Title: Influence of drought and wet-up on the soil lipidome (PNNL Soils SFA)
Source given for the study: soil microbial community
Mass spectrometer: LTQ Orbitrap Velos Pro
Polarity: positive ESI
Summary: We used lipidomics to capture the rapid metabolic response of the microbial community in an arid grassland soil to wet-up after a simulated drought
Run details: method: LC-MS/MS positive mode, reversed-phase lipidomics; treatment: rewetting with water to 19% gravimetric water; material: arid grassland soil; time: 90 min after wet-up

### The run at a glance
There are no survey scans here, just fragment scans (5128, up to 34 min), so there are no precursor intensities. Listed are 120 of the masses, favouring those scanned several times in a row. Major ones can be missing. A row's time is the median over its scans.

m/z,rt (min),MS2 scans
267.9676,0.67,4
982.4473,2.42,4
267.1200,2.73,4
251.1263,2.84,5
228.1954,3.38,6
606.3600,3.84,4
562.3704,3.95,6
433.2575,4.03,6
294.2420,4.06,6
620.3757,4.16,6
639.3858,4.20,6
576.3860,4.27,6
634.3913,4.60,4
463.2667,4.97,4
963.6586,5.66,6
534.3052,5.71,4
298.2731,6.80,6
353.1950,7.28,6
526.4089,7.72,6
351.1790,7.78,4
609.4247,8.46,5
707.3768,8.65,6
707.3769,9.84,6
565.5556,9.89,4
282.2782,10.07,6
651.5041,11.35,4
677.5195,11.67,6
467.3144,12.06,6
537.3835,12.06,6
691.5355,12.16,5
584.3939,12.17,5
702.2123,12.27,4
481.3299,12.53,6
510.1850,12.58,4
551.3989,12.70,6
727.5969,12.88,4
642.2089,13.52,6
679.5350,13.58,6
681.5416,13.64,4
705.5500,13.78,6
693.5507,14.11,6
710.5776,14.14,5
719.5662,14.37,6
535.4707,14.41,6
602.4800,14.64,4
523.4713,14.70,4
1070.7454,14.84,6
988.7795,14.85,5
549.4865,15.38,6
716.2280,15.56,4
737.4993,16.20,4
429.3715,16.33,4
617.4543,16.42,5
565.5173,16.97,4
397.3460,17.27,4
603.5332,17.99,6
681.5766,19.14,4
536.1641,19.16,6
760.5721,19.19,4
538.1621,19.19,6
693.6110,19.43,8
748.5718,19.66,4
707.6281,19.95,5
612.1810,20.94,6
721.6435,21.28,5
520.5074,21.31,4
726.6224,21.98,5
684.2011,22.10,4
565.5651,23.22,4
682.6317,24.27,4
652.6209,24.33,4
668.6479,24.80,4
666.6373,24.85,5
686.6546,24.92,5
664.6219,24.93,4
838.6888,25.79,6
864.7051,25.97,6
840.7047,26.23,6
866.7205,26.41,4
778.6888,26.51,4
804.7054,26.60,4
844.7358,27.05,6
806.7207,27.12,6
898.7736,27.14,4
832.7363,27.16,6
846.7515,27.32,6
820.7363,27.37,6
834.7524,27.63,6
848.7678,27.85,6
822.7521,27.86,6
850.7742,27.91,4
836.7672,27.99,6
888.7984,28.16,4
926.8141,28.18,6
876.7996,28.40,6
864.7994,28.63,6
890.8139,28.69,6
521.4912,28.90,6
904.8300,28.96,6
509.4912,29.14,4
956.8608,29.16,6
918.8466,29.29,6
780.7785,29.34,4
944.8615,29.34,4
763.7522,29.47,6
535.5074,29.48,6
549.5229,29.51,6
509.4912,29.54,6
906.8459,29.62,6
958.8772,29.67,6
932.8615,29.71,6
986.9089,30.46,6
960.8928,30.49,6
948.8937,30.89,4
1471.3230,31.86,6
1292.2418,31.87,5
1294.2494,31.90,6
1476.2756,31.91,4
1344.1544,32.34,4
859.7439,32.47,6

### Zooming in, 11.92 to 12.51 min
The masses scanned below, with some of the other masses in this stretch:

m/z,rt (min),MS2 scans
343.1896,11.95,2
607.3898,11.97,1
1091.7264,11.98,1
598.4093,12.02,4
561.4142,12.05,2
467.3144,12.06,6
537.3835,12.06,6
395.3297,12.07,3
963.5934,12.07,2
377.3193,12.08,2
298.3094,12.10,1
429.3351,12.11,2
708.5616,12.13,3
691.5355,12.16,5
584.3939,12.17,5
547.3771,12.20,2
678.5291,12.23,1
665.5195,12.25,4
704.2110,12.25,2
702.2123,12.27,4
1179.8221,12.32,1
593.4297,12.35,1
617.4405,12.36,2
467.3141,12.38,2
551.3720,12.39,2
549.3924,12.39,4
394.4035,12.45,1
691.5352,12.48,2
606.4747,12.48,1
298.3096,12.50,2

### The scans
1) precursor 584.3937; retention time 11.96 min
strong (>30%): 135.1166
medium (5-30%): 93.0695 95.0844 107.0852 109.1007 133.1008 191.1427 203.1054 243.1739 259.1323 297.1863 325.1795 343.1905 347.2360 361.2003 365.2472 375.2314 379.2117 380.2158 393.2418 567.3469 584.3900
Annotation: Fragments with one fitting formula: 135.1166 C10H15+, 133.1008 C10H13+, 109.1007 C8H13+, 107.0852 C8H11+, 93.0695 C7H9+. Formula: undetermined. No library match.

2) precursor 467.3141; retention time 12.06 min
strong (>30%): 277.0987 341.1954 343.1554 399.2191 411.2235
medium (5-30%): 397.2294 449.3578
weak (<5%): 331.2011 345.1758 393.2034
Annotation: Tentative composition C30H43O4+. This scan alone may not settle the call. Some main peaks are unassigned, so the spectrum may be mixed.

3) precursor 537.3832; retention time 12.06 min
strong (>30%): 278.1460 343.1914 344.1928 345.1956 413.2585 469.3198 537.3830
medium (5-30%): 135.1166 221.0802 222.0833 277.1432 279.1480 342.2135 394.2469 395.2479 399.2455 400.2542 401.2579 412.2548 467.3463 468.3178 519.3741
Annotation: Tentative composition C35H51O4+. The selected precursor is its M+2 isotope peak.

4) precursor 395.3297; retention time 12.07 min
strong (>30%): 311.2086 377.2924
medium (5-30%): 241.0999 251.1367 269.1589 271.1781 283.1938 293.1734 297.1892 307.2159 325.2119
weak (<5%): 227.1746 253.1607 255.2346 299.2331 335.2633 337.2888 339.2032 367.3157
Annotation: Composition C28H43O+; not identified further. This scan alone may not settle the call. Some main peaks are unassigned, so the spectrum may be mixed.

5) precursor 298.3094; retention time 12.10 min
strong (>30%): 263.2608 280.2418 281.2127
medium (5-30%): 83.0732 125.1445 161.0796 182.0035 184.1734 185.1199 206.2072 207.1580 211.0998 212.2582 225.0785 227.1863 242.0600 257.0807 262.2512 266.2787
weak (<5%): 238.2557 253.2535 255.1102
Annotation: Tentative composition C19H40NO+.

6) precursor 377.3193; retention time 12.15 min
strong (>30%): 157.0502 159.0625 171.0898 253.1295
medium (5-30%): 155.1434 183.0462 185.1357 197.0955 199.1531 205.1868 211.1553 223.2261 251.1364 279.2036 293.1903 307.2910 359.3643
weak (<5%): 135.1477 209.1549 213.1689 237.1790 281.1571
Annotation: Composition C28H41+; not identified further. This scan alone may not settle the call. Some main peaks are unassigned, so the spectrum may be mixed.

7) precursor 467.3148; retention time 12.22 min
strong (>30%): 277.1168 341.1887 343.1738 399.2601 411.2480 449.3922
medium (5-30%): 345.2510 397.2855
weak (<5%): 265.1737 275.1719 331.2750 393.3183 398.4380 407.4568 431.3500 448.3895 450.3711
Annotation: Tentative composition C30H43O4+. Possibly formed in the source. Some main peaks are unassigned, so the spectrum may be mixed.

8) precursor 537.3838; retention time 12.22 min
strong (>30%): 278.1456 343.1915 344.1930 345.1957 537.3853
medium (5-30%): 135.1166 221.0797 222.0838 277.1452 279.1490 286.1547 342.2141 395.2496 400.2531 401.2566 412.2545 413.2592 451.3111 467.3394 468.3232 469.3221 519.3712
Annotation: Tentative composition C35H51O4+. The selected precursor is its M+2 isotope peak.

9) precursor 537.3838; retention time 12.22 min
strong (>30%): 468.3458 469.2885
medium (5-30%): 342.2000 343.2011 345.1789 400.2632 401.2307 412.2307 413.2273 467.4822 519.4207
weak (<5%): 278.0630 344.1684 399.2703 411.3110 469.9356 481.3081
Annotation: Tentative composition C35H51O4+. The selected precursor is its M+2 isotope peak.

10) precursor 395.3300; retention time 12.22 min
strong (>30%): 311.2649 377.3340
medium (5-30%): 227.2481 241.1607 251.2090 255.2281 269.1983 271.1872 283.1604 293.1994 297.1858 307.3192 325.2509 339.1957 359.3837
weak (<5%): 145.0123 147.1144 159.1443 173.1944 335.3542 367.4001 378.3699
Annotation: Composition C28H43O+; not identified further. This scan alone may not settle the call. Some main peaks are unassigned, so the spectrum may be mixed.

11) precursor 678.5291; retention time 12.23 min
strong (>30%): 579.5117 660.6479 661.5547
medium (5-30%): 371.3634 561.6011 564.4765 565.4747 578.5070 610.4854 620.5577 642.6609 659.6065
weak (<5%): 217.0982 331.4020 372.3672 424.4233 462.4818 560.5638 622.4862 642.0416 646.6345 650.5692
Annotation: Likely inorganic or metal-containing ion. (p = 0.65)

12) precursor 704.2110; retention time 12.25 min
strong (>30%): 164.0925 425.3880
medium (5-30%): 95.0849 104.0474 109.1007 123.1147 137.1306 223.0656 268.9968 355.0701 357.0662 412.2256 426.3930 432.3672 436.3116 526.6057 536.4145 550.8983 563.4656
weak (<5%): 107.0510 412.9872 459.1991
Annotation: Fragments with one fitting formula: 109.1007 C8H13+, 95.0849 C7H11+. Formula: undetermined. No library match.

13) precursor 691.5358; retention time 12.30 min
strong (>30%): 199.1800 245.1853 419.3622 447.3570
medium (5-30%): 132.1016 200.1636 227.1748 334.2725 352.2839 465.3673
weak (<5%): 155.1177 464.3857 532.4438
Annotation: Tentative composition C39H71N4O6+. (p = 0.54).
Peak assignments: 132.1016 = C6H14NO2+; 199.1800 = C11H23N2O+; 200.1636 = C11H22NO2+; 227.1748 = C12H23N2O2+; 245.1853 = C12H25N2O3+; 334.2725 = C21H36NO2+; 352.2839 = C21H38NO3+; 419.3622 = C26H47N2O2+; 447.3570 = C27H47N2O3+; 465.3673 = C27H49N2O4+

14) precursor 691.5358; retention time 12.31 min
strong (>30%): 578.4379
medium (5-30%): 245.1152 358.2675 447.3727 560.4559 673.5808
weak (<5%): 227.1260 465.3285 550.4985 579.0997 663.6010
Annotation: Likely inorganic or metal-containing ion. This scan alone may not settle the call. (p = 0.78)

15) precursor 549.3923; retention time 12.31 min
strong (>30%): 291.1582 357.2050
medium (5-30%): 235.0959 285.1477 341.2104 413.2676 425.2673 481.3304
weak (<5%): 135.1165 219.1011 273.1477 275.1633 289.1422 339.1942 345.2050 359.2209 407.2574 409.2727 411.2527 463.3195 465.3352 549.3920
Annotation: Tentative composition C36H53O4+. (p = 0.79). Class: Prenol lipids.
Peak assignments: 135.1165 = C10H15+; 219.1011 = C13H15O3+; 235.0959 = C13H15O4+; 285.1477 = C18H21O3+; 289.1422 = C17H21O4+; 291.1582 = C17H23O4+; 341.2104 = C22H29O3+; 357.2050 = C22H29O4+ loss of C14H24; 407.2574 = C27H35O3+ loss of C9H18O; 411.2527 = C26H35O4+ loss of C10H18; 413.2676 = C26H37O4+ loss of C10H16; 425.2673 = C27H37O4+ loss of C9H16; 481.3304 = C31H45O4+ loss of C5H8; 549.3920 = C36H53O4+ precursor

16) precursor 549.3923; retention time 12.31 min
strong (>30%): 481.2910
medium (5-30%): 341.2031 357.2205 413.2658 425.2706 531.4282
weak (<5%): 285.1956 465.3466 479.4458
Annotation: Tentative composition C36H53O4+. This scan alone may not settle the call. Some main peaks are unassigned, so the spectrum may be mixed.

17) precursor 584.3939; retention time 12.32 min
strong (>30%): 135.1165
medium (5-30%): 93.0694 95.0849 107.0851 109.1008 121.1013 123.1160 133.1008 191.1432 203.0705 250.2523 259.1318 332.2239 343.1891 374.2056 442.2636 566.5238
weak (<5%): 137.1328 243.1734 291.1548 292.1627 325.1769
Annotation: Fragments with one fitting formula: 135.1165 C10H15+, 133.1008 C10H13+, 123.1160 C9H15+, 121.1013 C9H13+, 109.1008 C8H13+, 107.0851 C8H11+, 95.0849 C7H11+, 93.0694 C7H9+. Formula: undetermined. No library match.

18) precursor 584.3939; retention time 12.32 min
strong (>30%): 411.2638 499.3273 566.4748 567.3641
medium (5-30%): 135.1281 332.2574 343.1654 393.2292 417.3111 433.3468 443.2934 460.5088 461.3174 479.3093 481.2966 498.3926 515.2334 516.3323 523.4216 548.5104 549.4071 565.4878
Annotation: Losses from the precursor: C5H8 to 516.3323, C3H2O3 to 498.3926. Formula: undetermined. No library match.

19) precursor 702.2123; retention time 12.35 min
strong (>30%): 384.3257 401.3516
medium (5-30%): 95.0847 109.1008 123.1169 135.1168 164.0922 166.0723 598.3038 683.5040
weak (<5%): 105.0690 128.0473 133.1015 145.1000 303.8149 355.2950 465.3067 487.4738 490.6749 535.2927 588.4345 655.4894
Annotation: Fragments with one fitting formula: 135.1168 C10H15+, 123.1169 C9H15+, 109.1008 C8H13+, 95.0847 C7H11+. Formula: undetermined. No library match.

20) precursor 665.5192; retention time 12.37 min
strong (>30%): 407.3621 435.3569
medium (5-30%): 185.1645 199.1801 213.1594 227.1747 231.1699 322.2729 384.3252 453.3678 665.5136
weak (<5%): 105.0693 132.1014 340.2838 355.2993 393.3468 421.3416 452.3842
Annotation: Likely formula C37H68N4O6 ([M+H]+, ion C37H69N4O6+). (p = 0.86).
Peak assignments: 185.1645 = C10H21N2O+; 199.1801 = C11H23N2O+; 213.1594 = C11H21N2O2+; 227.1747 = C12H23N2O2+; 231.1699 = C11H23N2O3+; 322.2729 = C20H36NO2+; 384.3252 = C26H42NO+; 407.3621 = C25H47N2O2+; 435.3569 = C26H47N2O3+; 453.3678 = C26H49N2O4+; 665.5136 = C37H69N4O6+ precursor

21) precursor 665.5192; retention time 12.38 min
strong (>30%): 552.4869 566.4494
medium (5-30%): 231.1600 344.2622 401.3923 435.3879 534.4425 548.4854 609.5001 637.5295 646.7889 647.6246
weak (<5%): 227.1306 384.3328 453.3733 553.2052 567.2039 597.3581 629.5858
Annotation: Likely formula C37H68N4O6 ([M+H]+, ion C37H69N4O6+). This scan alone may not settle the call. (p = 0.80).
Peak assignments: 231.1600 = C13H19N4+; 435.3879 = C22H51N4O4+; 534.4425 = C35H56N3O+; 548.4854 = C31H66NO6+ loss of C6H3N3; 552.4869 = C36H62N3O+; 566.4494 = C32H60N3O5+ loss of C5H9NO

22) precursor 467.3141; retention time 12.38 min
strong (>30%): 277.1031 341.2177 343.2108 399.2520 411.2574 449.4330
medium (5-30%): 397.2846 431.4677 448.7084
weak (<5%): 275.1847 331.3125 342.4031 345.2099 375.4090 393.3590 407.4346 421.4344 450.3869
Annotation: Tentative composition C30H43O4+. This scan alone may not settle the call. Some main peaks are unassigned, so the spectrum may be mixed.

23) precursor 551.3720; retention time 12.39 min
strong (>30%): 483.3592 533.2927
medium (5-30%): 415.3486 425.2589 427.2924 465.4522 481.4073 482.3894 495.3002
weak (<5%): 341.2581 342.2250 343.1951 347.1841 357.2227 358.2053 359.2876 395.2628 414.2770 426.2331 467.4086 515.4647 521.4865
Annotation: Tentative composition C35H51O5+. Another ion of the same compound would help confirm this.

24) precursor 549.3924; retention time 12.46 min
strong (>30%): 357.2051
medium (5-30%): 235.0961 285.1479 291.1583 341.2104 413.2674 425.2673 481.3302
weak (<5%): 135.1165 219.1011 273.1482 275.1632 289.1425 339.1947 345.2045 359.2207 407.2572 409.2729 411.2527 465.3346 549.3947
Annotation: Tentative composition C36H53O4+. (p = 0.79). Class: Prenol lipids.
Peak assignments: 135.1165 = C10H15+; 235.0961 = C13H15O4+; 285.1479 = C18H21O3+; 291.1583 = C17H23O4+; 341.2104 = C22H29O3+; 357.2051 = C22H29O4+ loss of C14H24; 411.2527 = C26H35O4+ loss of C10H18; 413.2674 = C26H37O4+ loss of C10H16; 425.2673 = C27H37O4+ loss of C9H16; 481.3302 = C31H45O4+ loss of C5H8; 549.3947 = C36H53O4+ precursor

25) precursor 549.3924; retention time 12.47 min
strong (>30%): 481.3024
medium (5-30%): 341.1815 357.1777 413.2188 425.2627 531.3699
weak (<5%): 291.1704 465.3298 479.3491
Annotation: Tentative composition C36H53O4+. This scan alone may not settle the call. Some main peaks are unassigned, so the spectrum may be mixed.

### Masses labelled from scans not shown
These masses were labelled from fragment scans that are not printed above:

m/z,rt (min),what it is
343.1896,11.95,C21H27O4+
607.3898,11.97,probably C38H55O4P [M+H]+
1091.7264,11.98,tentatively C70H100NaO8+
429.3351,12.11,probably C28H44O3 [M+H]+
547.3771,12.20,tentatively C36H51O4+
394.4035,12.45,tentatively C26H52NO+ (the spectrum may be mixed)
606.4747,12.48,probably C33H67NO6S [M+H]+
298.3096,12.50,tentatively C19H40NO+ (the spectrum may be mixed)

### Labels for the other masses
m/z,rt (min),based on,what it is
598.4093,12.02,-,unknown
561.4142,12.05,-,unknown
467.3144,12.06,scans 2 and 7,tentatively C30H43O4+ (the spectrum may be mixed)
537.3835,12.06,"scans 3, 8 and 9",perhaps an isotope peak of C35H51O4+
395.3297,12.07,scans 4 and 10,probably C28H43O+ (the spectrum may be mixed)
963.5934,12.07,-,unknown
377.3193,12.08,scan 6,probably C28H41+ (the spectrum may be mixed)
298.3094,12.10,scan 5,tentatively C19H40NO+
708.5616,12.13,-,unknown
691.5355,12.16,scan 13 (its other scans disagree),tentatively C39H71N4O6+
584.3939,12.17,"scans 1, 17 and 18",unknown
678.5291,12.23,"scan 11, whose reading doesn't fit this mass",unknown
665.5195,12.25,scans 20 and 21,probably C37H68N4O6 [M+H]+
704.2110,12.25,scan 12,unknown
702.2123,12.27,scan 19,unknown
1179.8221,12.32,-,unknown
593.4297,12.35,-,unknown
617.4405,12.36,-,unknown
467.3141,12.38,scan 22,tentatively C30H43O4+ (the spectrum may be mixed)
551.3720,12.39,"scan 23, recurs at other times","tentatively C35H51O5+ (perhaps background, or a peak's tail)"
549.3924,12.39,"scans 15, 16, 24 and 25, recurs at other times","tentatively C36H53O4+ (perhaps background, or a peak's tail)"
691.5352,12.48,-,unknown